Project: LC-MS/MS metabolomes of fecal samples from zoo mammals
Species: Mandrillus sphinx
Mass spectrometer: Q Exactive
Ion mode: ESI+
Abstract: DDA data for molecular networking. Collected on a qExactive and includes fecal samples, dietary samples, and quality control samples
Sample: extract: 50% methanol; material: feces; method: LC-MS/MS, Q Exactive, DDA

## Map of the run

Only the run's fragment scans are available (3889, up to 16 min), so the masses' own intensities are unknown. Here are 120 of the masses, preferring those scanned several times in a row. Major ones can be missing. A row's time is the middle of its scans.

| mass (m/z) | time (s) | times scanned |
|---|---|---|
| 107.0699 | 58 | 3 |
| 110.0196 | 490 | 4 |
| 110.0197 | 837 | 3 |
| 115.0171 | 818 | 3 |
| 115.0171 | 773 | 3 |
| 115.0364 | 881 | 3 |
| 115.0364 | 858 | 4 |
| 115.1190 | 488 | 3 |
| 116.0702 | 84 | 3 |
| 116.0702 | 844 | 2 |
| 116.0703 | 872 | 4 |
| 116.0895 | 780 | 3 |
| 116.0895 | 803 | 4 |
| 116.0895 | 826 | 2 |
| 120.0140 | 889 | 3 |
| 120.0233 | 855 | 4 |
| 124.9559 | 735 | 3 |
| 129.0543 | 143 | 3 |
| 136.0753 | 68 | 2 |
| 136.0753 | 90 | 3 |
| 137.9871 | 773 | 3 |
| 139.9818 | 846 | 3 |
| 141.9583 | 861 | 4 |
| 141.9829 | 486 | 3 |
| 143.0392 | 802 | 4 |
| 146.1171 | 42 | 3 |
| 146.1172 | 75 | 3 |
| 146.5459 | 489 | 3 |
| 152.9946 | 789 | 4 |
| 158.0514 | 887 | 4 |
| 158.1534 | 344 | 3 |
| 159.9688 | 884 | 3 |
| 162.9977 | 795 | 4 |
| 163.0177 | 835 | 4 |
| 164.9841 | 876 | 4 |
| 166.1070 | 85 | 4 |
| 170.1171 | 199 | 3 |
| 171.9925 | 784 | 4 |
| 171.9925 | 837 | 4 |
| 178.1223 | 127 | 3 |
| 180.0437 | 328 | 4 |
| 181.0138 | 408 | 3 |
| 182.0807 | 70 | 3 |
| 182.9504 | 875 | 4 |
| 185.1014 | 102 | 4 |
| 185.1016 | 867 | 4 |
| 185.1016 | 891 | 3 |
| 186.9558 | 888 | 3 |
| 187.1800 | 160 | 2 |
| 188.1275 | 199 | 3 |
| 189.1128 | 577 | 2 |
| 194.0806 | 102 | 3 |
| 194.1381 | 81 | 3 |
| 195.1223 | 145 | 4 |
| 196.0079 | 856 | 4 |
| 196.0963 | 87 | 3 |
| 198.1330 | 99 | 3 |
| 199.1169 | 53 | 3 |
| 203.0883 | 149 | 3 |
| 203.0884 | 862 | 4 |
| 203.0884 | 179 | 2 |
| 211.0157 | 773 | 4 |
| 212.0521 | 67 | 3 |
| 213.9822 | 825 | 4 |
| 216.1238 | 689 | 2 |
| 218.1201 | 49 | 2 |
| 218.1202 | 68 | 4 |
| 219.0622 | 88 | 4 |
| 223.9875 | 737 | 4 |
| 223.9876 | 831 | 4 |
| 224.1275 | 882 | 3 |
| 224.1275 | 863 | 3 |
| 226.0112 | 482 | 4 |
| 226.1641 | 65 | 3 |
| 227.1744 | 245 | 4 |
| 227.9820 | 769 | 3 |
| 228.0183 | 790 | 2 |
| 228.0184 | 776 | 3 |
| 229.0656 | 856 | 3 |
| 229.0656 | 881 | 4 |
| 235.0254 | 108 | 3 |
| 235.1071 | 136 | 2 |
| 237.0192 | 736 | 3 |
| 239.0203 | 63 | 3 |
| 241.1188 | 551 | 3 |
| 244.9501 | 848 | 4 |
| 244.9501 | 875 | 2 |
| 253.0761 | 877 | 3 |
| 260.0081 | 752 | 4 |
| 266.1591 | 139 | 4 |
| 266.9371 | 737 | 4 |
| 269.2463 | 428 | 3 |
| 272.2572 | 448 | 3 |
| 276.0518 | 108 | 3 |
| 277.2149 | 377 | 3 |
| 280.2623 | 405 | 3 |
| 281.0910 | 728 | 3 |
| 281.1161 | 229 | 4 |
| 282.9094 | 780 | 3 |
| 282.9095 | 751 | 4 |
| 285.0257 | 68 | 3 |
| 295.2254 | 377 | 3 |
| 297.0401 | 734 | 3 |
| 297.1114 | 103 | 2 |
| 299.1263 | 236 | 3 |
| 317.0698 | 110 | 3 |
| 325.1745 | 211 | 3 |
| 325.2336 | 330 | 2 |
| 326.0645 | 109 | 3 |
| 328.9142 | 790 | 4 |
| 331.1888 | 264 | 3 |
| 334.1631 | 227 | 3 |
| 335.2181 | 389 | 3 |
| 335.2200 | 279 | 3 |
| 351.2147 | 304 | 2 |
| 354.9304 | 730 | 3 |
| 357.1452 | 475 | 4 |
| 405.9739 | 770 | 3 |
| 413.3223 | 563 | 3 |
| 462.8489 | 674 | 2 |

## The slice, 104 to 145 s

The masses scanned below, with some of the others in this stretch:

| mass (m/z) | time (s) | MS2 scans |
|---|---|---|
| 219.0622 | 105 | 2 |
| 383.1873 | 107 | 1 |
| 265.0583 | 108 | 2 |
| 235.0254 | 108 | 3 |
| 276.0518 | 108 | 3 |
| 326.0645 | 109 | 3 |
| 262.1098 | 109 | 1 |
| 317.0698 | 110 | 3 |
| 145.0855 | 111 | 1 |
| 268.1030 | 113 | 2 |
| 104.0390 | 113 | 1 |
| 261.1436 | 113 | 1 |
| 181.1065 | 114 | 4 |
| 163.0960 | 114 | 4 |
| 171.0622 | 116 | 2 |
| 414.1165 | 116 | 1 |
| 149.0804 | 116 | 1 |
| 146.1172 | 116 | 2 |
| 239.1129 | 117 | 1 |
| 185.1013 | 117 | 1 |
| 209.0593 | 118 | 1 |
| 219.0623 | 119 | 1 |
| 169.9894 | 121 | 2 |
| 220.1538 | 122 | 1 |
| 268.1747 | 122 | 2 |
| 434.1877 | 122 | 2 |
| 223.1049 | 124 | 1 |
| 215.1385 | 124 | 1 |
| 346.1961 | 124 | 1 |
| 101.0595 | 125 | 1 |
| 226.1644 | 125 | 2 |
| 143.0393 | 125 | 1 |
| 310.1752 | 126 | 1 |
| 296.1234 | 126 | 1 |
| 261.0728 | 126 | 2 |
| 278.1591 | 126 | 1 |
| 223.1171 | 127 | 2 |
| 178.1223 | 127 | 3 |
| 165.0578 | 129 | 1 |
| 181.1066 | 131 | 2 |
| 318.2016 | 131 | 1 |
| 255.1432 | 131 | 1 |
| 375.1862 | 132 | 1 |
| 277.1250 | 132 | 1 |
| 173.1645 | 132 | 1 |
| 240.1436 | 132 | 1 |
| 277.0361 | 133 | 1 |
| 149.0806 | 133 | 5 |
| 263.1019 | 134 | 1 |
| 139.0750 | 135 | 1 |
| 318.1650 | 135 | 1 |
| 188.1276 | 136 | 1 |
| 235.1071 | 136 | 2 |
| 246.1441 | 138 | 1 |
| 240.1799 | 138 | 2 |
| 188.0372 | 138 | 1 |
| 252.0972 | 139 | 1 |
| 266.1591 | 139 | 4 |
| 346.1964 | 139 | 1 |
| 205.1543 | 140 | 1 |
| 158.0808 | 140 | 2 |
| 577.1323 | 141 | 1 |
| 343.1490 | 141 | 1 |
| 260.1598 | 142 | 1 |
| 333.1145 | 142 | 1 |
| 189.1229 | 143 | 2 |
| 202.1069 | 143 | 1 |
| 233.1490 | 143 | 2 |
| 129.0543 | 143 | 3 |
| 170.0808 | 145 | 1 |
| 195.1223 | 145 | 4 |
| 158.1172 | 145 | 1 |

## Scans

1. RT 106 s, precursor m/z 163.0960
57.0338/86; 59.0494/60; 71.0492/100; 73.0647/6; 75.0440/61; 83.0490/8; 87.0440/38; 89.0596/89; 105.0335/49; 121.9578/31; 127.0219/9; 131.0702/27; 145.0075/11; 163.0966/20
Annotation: Ion C7H15O4+, likely [M+H]+ of C7H14O4; structure open. (p = 0.81).
Assigned peaks: 163.0966 precursor; 131.0702 C6H11O3+ (CH4O lost); 89.0596 C4H9O2+ (C3H6O2 lost); 87.0440 C4H7O2+ (C3H8O2 lost); 83.0490 C5H7O+; 75.0440 C3H7O2+ (C4H8O2 lost); 73.0647 C4H9O+ (C3H6O3 lost); 71.0492 C4H7O+ (C3H8O3 lost); 59.0494 C3H7O+ (C4H8O3 lost); 57.0338 C3H5O+ (C4H10O3 lost)

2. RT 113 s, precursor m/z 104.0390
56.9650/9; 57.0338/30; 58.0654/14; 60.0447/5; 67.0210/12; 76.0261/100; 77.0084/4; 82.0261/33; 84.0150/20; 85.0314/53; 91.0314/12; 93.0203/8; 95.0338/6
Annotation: Small ions: 58.0654 C3H8N+. Formula: undetermined. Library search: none.

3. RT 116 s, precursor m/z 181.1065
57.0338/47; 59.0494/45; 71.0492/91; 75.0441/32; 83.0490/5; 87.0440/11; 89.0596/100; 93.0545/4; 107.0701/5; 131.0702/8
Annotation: Ion C7H17O5+, likely [M+H]+ of C7H16O5; structure open. (p = 0.99). Class: Glycerolipids.
Assigned peaks: 131.0702 C6H11O3+; 107.0701 C4H11O3+ (C3H6O2 lost); 93.0545 C3H9O3+ (C4H8O2 lost); 89.0596 C4H9O2+ (C3H8O3 lost); 87.0440 C4H7O2+; 83.0490 C5H7O+; 75.0441 C3H7O2+ (C4H10O3 lost); 71.0492 C4H7O+; 59.0494 C3H7O+ (C4H10O4 lost); 57.0338 C3H5O+
Chance of each structure for C7H16O5 [M+H]+: 3-(2-hydroxy-3-methoxypropoxy)propane-1,2-diol, COCC(O)COCC(O)CO: 16%; 3-[(2S)-3-hydroxy-2-methoxypropoxy]propane-1,2-diol, COC(CO)COCC(O)CO: 12%; COCC(CO)OC(CO)CO (in silico): 5%; 2-(2-hydroxy-3-methoxypropoxy)propane-1,3-diol, COCC(O)COC(CO)CO: 4%; other: 63%

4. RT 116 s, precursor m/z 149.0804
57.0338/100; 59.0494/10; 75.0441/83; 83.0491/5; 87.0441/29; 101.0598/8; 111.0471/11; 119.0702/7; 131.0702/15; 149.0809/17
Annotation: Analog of Ethylene glycol diglycidyl ether (C(COCC1CO1)OCC1CO1); mass difference -26.0157, -C2H2. That gives C6H12O4 ([M+H]+). Reads as C2H2 fewer. Treat the relationship as a lead only.
Assigned peaks: 149.0809 precursor; 131.0702 C6H11O3+ (H2O lost); 119.0702 C5H11O3+ (CH2O lost); 101.0598 C5H9O2+ (CH4O2 lost); 87.0441 C4H7O2+ (C2H6O2 lost); 83.0491 C5H7O+; 75.0441 C3H7O2+ (C3H6O2 lost); 59.0494 C3H7O+ (C3H6O3 lost); 57.0338 C3H5O+ (C3H8O3 lost)

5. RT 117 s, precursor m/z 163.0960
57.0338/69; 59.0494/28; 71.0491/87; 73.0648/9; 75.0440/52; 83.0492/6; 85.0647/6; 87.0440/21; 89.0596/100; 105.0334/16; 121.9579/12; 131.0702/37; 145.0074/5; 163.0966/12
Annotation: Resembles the [M+H]+ spectrum of Ethylene glycol diglycidyl ether (C(COCC1CO1)OCC1CO1, m/z 175.0965); the precursor differs by -C. So [M+H]+ of C7H14O4. The link is tentative.
Assigned peaks: 163.0966 precursor; 131.0702 C6H11O3+ (CH4O lost); 89.0596 C4H9O2+ (C3H6O2 lost); 87.0440 C4H7O2+ (C3H8O2 lost); 83.0492 C5H7O+; 75.0440 C3H7O2+ (C4H8O2 lost); 73.0648 C4H9O+ (C3H6O3 lost); 71.0491 C4H7O+ (C3H8O3 lost); 59.0494 C3H7O+ (C4H8O3 lost); 57.0338 C3H5O+ (C4H10O3 lost)

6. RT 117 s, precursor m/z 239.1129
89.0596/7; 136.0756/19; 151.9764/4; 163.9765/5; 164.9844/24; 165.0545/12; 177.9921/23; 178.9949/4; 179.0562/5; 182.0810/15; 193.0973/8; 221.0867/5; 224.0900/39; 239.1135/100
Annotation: Tentative composition C10H15N4O3+. (p = 0.55).
Assigned peaks: 239.1135 precursor; 224.0900 C9H12N4O3+•; 182.0810 C9H12NO3+ (CH3N3 lost); 179.0562 C7H7N4O2+ (C3H8O lost); 136.0756 C8H10NO+ (C2H5N3O2 lost); 89.0596 C4H9O2+ (C6H6N4O lost)

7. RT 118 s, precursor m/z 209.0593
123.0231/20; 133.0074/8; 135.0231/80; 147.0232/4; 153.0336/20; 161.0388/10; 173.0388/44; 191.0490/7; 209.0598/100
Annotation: Level 4: C14H9O2+.

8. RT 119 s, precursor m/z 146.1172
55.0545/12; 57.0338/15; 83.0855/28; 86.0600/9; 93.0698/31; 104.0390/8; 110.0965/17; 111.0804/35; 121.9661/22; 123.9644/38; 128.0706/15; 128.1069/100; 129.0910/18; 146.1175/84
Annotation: The ion is C7H16NO2+. (p = 0.99).
Assigned peaks: 146.1175 precursor; 129.0910 C7H13O2+ (NH3 lost); 128.1069 C7H14NO+ (H2O lost); 111.0804 C7H11O+ (H2O + NH3 lost); 110.0965 C7H12N+ (2 H2O lost); 93.0698 C7H9+ (2 H2O + NH3 lost); 86.0600 C4H8NO+ (C3H8O lost); 83.0855 C6H11+ (CH5NO2 lost); 57.0338 C3H5O+ (C4H11NO lost); 55.0545 C4H7+ (C3H9NO2 lost)

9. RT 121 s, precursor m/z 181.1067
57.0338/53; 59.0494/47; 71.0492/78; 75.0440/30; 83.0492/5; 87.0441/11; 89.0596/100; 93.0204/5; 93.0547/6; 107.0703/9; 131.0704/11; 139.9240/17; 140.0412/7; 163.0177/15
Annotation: Ion C7H17O5+, likely [M+H]+ of C7H16O5; structure open. (p = 1.00). Class: Glycerolipids.
Assigned peaks: 131.0704 C6H11O3+; 107.0703 C4H11O3+ (C3H6O2 lost); 93.0547 C3H9O3+ (C4H8O2 lost); 89.0596 C4H9O2+ (C3H8O3 lost); 87.0441 C4H7O2+; 83.0492 C5H7O+; 75.0440 C3H7O2+ (C4H10O3 lost); 71.0492 C4H7O+; 59.0494 C3H7O+ (C4H10O4 lost); 57.0338 C3H5O+
Chance of each structure for C7H16O5 [M+H]+: 3-(2-hydroxy-3-methoxypropoxy)propane-1,2-diol, COCC(O)COCC(O)CO: 16%; 3-[(2S)-3-hydroxy-2-methoxypropoxy]propane-1,2-diol, COC(CO)COCC(O)CO: 12%; COCC(CO)OC(CO)CO (in silico): 5%; 2-(2-hydroxy-3-methoxypropoxy)propane-1,3-diol, COCC(O)COC(CO)CO: 4%; other: 63%

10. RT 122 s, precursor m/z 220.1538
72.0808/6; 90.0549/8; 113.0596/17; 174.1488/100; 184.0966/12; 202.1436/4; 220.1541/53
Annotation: Ion C10H22NO4+, likely [M+H]+ of C10H21NO4; structure open. (p = 0.94). Class: Carboxylic acids and derivatives.
Assigned peaks: 220.1541 precursor; 202.1436 C10H20NO3+ (H2O lost); 174.1488 C9H20NO2+ (CH2O2 lost); 113.0596 C6H9O2+; 90.0549 C3H8NO2+ (C7H14O2 lost); 72.0808 C4H10N+ (C6H12O4 lost)

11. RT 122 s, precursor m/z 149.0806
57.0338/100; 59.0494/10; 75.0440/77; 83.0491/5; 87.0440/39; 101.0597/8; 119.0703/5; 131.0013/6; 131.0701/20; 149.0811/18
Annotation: Level 3: related to the [M+H]+ ion of Ethylene glycol diglycidyl ether, C(COCC1CO1)OCC1CO1, with -C2H2 (-26.0157 Da). Formula C6H12O4, [M+H]+. The scaffold is a hypothesis.
Assigned peaks: 149.0811 precursor; 131.0701 C6H11O3+ (H2O lost); 119.0703 C5H11O3+ (CH2O lost); 101.0597 C5H9O2+ (CH4O2 lost); 87.0440 C4H7O2+ (C2H6O2 lost); 83.0491 C5H7O+; 75.0440 C3H7O2+ (C3H6O2 lost); 59.0494 C3H7O+ (C3H6O3 lost); 57.0338 C3H5O+ (C3H8O3 lost)

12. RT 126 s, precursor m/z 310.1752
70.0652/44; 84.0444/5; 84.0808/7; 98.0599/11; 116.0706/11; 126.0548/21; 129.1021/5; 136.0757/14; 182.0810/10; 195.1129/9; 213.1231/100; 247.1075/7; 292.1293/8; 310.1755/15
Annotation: Likely Pro-Pro-Pro, O=C(O)C1CCCN1C(=O)C1CCCN1C(=O)C1CCCN1 or a close isomer (C15H23N3O4, [M+H]+). (p = 0.71). Class: Polypeptides.
Assigned peaks: 310.1755 precursor; 247.1075 C13H15N2O3+; 213.1231 C10H17N2O3+ (C5H7NO lost); 195.1129 C10H15N2O2+ (C5H9NO2 lost); 182.0810 C9H12NO3+ (C6H12N2O lost); 136.0757 C8H10NO+ (C7H14N2O3 lost); 129.1021 C6H13N2O+ (C9H11NO3 lost); 126.0548 C6H8NO2+ (C9H16N2O2 lost); 116.0706 C5H10NO2+ (C10H14N2O2 lost); 98.0599 C5H8NO+; 84.0808 C5H10N+; 84.0444 C4H6NO+; 70.0652 C4H8N+

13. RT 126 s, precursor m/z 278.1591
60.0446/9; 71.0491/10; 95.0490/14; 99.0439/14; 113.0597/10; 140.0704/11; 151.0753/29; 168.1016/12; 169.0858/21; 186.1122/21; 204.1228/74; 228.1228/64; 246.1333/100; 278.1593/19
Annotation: Tentative composition C12H24NO6+. (p = 0.53).
Assigned peaks: 278.1593 precursor; 246.1333 C11H20NO5+ (CH4O lost); 228.1228 C11H18NO4+; 204.1228 C9H18NO4+ (C3H6O2 lost); 186.1122 C9H16NO3+ (C3H8O3 lost); 169.0858 C9H13O3+; 168.1016 C9H14NO2+; 151.0753 C9H11O2+; 140.0704 C7H10NO2+; 113.0597 C6H9O2+ (C6H15NO4 lost); 99.0439 C5H7O2+ (C7H17NO4 lost); 95.0490 C6H7O+; 71.0491 C4H7O+; 60.0446 C2H6NO+
Chance of each structure for C12H23NO6 [M+H]+: CCC1OC(NC(C)=O)(OC)C(OC)C(OC)C1O: 7%; beta-anthropyranose, COC1C(O)OC(C)C(NC(=O)CC(C)(C)O)C1O: 3%; other: 90%

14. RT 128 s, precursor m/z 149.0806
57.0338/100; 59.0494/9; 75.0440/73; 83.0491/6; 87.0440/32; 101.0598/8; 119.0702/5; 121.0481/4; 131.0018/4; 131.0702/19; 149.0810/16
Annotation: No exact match. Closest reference: Ethylene glycol diglycidyl ether, C(COCC1CO1)OCC1CO1 ([M+H]+ 175.0965), shifted by -26.0157 (-C2H2). Formula C6H12O4, [M+H]+. Reads as C2H2 fewer. Treat the relationship as a lead only.
Assigned peaks: 149.0810 precursor; 131.0702 C6H11O3+ (H2O lost); 119.0702 C5H11O3+ (CH2O lost); 101.0598 C5H9O2+ (CH4O2 lost); 87.0440 C4H7O2+ (C2H6O2 lost); 83.0491 C5H7O+; 75.0440 C3H7O2+ (C3H6O2 lost); 59.0494 C3H7O+ (C3H6O3 lost); 57.0338 C3H5O+ (C3H8O3 lost)

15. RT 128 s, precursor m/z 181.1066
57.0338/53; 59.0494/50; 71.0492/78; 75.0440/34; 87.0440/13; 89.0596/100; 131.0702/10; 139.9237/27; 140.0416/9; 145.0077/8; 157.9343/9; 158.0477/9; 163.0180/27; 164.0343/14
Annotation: Ion C7H17O5+, likely [M+H]+ of C7H16O5; structure open. (p = 0.99). Class: Glycerolipids.
Assigned peaks: 131.0702 C6H11O3+; 89.0596 C4H9O2+ (C3H8O3 lost); 87.0440 C4H7O2+; 75.0440 C3H7O2+ (C4H10O3 lost); 71.0492 C4H7O+; 59.0494 C3H7O+ (C4H10O4 lost); 57.0338 C3H5O+
Chance of each structure for C7H16O5 [M+H]+: 3-(2-hydroxy-3-methoxypropoxy)propane-1,2-diol, COCC(O)COCC(O)CO: 16%; 3-[(2S)-3-hydroxy-2-methoxypropoxy]propane-1,2-diol, COC(CO)COCC(O)CO: 12%; COCC(CO)OC(CO)CO (in silico): 5%; 2-(2-hydroxy-3-methoxypropoxy)propane-1,3-diol, COCC(O)COC(CO)CO: 4%; other: 63%

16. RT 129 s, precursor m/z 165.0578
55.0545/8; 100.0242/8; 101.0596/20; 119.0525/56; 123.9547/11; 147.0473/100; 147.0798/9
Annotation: Tentative composition C6H13O3S+. (p = 0.58).
Assigned peaks: 147.0473 C6H11O2S+ (H2O lost); 119.0525 C5H11OS+ (CH2O2 lost); 101.0596 C5H9O2+ (CH4OS lost); 55.0545 C4H7+ (C2H6O3S lost)

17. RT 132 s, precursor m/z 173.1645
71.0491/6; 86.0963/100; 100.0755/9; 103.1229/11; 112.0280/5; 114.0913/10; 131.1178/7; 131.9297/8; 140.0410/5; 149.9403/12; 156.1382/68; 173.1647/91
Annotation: Ion C9H21N2O+, likely [M+H]+ of C9H20N2O; structure open. (p = 0.97). Class: Carboximidic acids and derivatives.
Assigned peaks: 173.1647 precursor; 156.1382 C9H18NO+ (NH3 lost); 131.1178 C6H15N2O+ (C3H6 lost); 114.0913 C6H12NO+ (C3H9N lost); 103.1229 C5H15N2+ (C4H6O lost); 100.0755 C5H10NO+ (C4H11N lost); 86.0963 C5H12N+ (C4H9NO lost); 71.0491 C4H7O+ (C5H14N2 lost)
Chance of each structure for C9H20N2O [M+H]+: N-(5-aminopentyl)butanamide, CCCC(=O)NCCCCCN (in silico): 11%; N-(5-aminopentyl)-2-methylpropanamide, CC(C)C(=O)NCCCCCN: 5%; other: 84%

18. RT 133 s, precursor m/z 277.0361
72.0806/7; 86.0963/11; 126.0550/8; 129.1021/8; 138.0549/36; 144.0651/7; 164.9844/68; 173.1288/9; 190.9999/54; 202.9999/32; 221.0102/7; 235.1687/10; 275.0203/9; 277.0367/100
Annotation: Small ions: 138.0549 C7H8NO2+, 72.0806 C4H10N+. Formula candidates: C13H10ClN2O3+, score 0.35; C12H10N2O4P+, score 0.13. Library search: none.

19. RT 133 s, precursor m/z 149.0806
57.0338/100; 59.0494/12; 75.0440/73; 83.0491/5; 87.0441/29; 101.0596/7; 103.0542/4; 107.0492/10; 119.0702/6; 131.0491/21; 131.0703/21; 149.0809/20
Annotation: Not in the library, but it fragments like Ethylene glycol diglycidyl ether (C(COCC1CO1)OCC1CO1) offset by -26.0157 = -C2H2. Formula C6H12O4, [M+H]+. Treat the relationship as a lead only.
Assigned peaks: 149.0809 precursor; 131.0703 C6H11O3+ (H2O lost); 119.0702 C5H11O3+ (CH2O lost); 101.0596 C5H9O2+ (CH4O2 lost); 87.0441 C4H7O2+ (C2H6O2 lost); 83.0491 C5H7O+; 75.0440 C3H7O2+ (C3H6O2 lost); 59.0494 C3H7O+ (C3H6O3 lost); 57.0338 C3H5O+ (C3H8O3 lost)

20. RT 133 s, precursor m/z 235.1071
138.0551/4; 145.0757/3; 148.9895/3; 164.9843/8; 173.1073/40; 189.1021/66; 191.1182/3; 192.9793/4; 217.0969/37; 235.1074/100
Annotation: Tentative composition C12H15N2O3+. (p = 0.75).
Assigned peaks: 235.1074 precursor; 217.0969 C12H13N2O2+ (H2O lost); 191.1182 C11H15N2O+ (CO2 lost); 189.1021 C11H13N2O+ (CH2O2 lost); 173.1073 C11H13N2+ (CH2O3 lost); 145.0757 C9H9N2+ (C3H6O3 lost); 138.0551 C7H8NO2+ (C5H7NO lost)

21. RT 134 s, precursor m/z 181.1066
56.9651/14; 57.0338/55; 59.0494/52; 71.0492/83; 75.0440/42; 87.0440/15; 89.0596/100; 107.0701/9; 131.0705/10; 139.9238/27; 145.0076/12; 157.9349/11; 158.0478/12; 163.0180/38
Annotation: Ion C7H17O5+, likely [M+H]+ of C7H16O5; structure open. (p = 0.98). Class: Glycerolipids.
Assigned peaks: 131.0705 C6H11O3+; 107.0701 C4H11O3+ (C3H6O2 lost); 89.0596 C4H9O2+ (C3H8O3 lost); 87.0440 C4H7O2+; 75.0440 C3H7O2+ (C4H10O3 lost); 71.0492 C4H7O+; 59.0494 C3H7O+ (C4H10O4 lost); 57.0338 C3H5O+
Chance of each structure for C7H16O5 [M+H]+: 3-(2-hydroxy-3-methoxypropoxy)propane-1,2-diol, COCC(O)COCC(O)CO: 16%; 3-[(2S)-3-hydroxy-2-methoxypropoxy]propane-1,2-diol, COC(CO)COCC(O)CO: 12%; COCC(CO)OC(CO)CO (in silico): 5%; 2-(2-hydroxy-3-methoxypropoxy)propane-1,3-diol, COCC(O)COC(CO)CO: 4%; other: 63%

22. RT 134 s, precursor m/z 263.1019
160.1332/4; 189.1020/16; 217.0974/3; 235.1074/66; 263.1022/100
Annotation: The ion is C13H15N2O4+. (p = 0.92).
Assigned peaks: 263.1022 precursor; 235.1074 C12H15N2O3+ (CO lost); 217.0974 C12H13N2O2+ (CH2O2 lost); 189.1020 C11H13N2O+ (C2H2O3 lost)

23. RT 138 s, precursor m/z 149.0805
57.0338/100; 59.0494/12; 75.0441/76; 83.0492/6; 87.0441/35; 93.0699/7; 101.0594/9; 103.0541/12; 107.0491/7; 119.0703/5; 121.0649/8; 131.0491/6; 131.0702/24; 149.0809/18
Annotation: The ion is C6H13O4+. (p = 1.00).
Assigned peaks: 149.0809 precursor; 131.0702 C6H11O3+ (H2O lost); 119.0703 C5H11O3+ (CH2O lost); 101.0594 C5H9O2+ (CH4O2 lost); 87.0441 C4H7O2+ (C2H6O2 lost); 83.0492 C5H7O+; 75.0441 C3H7O2+ (C3H6O2 lost); 59.0494 C3H7O+ (C3H6O3 lost); 57.0338 C3H5O+ (C3H8O3 lost)

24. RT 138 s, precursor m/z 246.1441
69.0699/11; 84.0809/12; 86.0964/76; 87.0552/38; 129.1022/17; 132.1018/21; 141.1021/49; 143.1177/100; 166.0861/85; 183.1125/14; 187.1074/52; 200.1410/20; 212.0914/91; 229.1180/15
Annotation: Level 3: related to the [M+H]+ ion of aspartylleucine, CC(C)CC(NC(=O)C(N)CC(=O)O)C(=O)O, with +HN -O (-0.9840 Da). So [M+H]+ of C10H19N3O4. The link is tentative.
Assigned peaks: 229.1180 C10H17N2O4+ (NH3 lost); 187.1074 C8H15N2O3+ (C2H5NO lost); 183.1125 C9H15N2O2+ (CH5NO2 lost); 166.0861 C9H12NO2+; 143.1177 C7H15N2O+ (C3H5NO3 lost); 141.1021 C7H13N2O+ (C3H7NO3 lost); 132.1018 C6H14NO2+ (C4H6N2O2 lost); 129.1022 C6H13N2O+ (C4H7NO3 lost); 87.0552 C3H7N2O+ (C7H13NO3 lost); 86.0964 C5H12N+ (C5H8N2O4 lost); 84.0809 C5H10N+ (C5H10N2O4 lost); 69.0699 C5H9+ (C5H11N3O4 lost)

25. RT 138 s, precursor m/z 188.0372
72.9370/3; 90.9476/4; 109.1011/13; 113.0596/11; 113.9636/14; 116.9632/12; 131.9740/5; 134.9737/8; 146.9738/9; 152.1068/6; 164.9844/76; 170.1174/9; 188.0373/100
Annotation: Small ions: 113.0596 C6H9O2+. Formula: undetermined. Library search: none.

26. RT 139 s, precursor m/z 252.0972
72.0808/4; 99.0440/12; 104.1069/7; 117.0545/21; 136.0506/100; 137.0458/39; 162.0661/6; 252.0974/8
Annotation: Ion C11H14N3O4+, likely [M+H]+ of C11H13N3O4; structure open. (p = 0.82).
Assigned peaks: 252.0974 precursor; 162.0661 C8H8N3O+ (C3H6O3 lost); 136.0506 C6H6N3O+ (C5H8O3 lost); 117.0545 C5H9O3+ (C6H5N3O lost); 99.0440 C5H7O2+ (C6H7N3O2 lost); 72.0808 C4H10N+ (C7H4N2O4 lost)
Chance of each structure for C11H13N3O4 [M+H]+: O=C1CC=Nc2c1cnn2C1CC(O)C(CO)O1: 13%; C#Cc1cn(C2CC(O)C(CO)O2)c(=O)nc1N: 12%; O=c1[nH]cnc2c1ccn2C1OC(CO)CC1O: 5%; other: 70%

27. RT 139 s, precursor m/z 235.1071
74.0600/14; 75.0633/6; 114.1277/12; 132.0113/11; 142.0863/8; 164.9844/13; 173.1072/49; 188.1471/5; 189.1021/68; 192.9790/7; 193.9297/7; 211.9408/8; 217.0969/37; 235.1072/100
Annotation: Ion C12H15N2O3+, likely [M+H]+ of C12H14N2O3; structure open. (p = 0.71).
Assigned peaks: 235.1072 precursor; 217.0969 C12H13N2O2+ (H2O lost); 189.1021 C11H13N2O+ (CH2O2 lost); 173.1072 C11H13N2+ (CH2O3 lost); 142.0863 C7H12NO2+ (C5H3NO lost); 74.0600 C3H8NO+ (C9H7NO2 lost)

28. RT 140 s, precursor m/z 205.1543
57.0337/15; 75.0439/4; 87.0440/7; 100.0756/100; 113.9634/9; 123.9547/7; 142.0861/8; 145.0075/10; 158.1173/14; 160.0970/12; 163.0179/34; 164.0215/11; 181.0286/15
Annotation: Tentative composition C9H21N2O3+. This spectrum alone may not be enough to confirm it. (p = 0.61).
Assigned peaks: 160.0970 C7H14NO3+ (C2H7N lost); 158.1173 C8H16NO2+ (CH5NO lost); 142.0861 C7H12NO2+; 100.0756 C5H10NO+ (C4H11NO2 lost); 87.0440 C4H7O2+ (C5H14N2O lost); 75.0439 C3H7O2+ (C6H14N2O lost); 57.0337 C3H5O+ (C6H16N2O2 lost)

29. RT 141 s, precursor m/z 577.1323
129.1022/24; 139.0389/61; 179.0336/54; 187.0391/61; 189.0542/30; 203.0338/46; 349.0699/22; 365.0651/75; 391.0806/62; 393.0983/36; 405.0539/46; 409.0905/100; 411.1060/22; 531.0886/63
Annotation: Small ions: 139.0389 C7H7O3+, 129.1022 C6H13N2O+. Formula: undetermined. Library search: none.

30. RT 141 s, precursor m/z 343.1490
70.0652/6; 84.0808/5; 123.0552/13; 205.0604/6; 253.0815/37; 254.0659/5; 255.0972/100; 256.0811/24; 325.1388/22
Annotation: Ion C15H23N2O7+, likely [M+H]+ of C15H22N2O7; structure open. This scan alone may not settle the call. (p = 0.71).
Assigned peaks: 325.1388 C15H21N2O6+ (H2O lost); 256.0811 C11H14NO6+ (C4H9NO lost); 255.0972 C11H15N2O5+ (C4H8O2 lost); 254.0659 C11H12NO6+ (C4H11NO lost); 253.0815 C11H13N2O5+ (C4H10O2 lost); 123.0552 C6H7N2O+; 84.0808 C5H10N+; 70.0652 C4H8N+

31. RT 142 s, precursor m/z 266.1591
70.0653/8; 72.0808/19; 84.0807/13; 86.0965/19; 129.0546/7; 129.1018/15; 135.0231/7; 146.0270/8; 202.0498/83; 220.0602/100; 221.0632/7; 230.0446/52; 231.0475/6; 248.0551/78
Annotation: Mass differences fit C6H12O6 to 86.0965. Small ions: 129.1018 C6H13N2O+, 86.0965 C5H12N+, 84.0807 C5H10N+, 72.0808 C4H10N+, 70.0653 C4H8N+. Commonly read as 86.0965 (leucine or isoleucine immonium), though other structures fit. Formula: undetermined. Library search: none.

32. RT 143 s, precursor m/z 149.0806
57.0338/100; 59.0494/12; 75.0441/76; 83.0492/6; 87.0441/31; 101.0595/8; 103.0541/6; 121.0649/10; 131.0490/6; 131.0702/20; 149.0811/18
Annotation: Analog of Ethylene glycol diglycidyl ether (C(COCC1CO1)OCC1CO1); mass difference -26.0157, -C2H2. So [M+H]+ of C6H12O4. The scaffold is a hypothesis.
Assigned peaks: 149.0811 precursor; 131.0702 C6H11O3+ (H2O lost); 101.0595 C5H9O2+ (CH4O2 lost); 87.0441 C4H7O2+ (C2H6O2 lost); 83.0492 C5H7O+; 75.0441 C3H7O2+ (C3H6O2 lost); 59.0494 C3H7O+ (C3H6O3 lost); 57.0338 C3H5O+ (C3H8O3 lost)

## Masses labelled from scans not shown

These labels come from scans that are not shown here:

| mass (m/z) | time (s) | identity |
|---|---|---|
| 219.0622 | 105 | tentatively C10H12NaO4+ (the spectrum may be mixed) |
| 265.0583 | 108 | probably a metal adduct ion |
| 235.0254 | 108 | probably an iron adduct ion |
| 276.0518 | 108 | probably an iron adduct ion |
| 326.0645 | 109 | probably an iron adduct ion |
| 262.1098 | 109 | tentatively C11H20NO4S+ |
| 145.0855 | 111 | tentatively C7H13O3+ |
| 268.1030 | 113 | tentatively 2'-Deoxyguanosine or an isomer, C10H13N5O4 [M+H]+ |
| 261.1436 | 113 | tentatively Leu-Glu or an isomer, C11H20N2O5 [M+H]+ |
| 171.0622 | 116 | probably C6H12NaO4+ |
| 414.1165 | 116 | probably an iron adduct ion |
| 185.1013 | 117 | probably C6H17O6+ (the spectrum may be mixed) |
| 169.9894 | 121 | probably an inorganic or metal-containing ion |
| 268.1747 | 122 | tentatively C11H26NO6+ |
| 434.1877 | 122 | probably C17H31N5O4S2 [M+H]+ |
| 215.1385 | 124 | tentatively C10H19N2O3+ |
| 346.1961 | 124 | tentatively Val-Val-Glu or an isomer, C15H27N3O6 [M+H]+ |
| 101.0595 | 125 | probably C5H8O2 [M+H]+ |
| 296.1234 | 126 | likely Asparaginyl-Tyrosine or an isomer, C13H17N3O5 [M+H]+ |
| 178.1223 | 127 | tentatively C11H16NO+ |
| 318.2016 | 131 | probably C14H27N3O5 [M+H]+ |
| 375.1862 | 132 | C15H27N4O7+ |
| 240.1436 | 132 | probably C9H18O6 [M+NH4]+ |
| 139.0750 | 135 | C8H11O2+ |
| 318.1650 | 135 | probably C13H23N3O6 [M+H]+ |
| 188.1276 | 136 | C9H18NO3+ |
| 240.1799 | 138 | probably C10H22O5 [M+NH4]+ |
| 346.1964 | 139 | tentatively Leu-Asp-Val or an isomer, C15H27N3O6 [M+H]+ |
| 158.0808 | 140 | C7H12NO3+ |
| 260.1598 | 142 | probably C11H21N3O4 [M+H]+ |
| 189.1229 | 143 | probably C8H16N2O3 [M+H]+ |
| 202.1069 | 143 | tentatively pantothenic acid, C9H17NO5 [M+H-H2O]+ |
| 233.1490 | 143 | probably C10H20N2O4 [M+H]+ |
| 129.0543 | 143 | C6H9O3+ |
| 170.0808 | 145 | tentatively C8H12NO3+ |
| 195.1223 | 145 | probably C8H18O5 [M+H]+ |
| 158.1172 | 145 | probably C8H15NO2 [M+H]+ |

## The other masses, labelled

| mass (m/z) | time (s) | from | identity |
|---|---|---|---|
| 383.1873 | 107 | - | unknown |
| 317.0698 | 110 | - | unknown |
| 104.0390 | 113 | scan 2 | unknown |
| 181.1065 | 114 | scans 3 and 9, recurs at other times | probably C7H16O5 [M+H]+ (perhaps background, or a peak's tail) |
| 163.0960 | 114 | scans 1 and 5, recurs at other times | probably C7H14O4 [M+H]+ (perhaps background, or a peak's tail) |
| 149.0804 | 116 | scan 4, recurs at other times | probably C6H12O4 [M+H]+ (perhaps background, or a peak's tail) |
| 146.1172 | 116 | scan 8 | C7H16NO2+ |
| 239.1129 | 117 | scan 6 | tentatively C10H15N4O3+ |
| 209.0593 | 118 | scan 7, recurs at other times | C14H9O2+ (perhaps background, or a peak's tail) |
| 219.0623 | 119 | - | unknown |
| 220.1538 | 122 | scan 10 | probably C10H21NO4 [M+H]+ |
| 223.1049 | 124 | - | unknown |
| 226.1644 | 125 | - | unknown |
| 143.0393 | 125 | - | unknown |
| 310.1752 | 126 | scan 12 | likely Pro-Pro-Pro or an isomer, C15H23N3O4 [M+H]+ |
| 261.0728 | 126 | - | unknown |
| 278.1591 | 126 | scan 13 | tentatively C12H24NO6+ |
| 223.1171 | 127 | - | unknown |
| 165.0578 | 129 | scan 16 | tentatively C6H13O3S+ |
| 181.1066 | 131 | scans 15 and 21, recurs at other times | probably C7H16O5 [M+H]+ (perhaps background, or a peak's tail) |
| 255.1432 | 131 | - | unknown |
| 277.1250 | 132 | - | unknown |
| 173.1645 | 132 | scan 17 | probably C9H20N2O [M+H]+ |
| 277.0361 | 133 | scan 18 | unknown |
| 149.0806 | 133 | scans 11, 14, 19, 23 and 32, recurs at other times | probably C6H12O4 [M+H]+ (perhaps background, or a peak's tail) |
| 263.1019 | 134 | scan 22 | C13H15N2O4+ |
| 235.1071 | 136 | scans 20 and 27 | probably C12H14N2O3 [M+H]+ |
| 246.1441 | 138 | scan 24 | probably C10H19N3O4 [M+H]+ |
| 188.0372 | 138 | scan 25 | unknown |
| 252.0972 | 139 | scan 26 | probably C11H13N3O4 [M+H]+ |
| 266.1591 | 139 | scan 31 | unknown |
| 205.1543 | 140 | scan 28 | tentatively C9H21N2O3+ |
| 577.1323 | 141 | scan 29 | unknown |
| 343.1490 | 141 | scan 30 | probably C15H22N2O7 [M+H]+ |
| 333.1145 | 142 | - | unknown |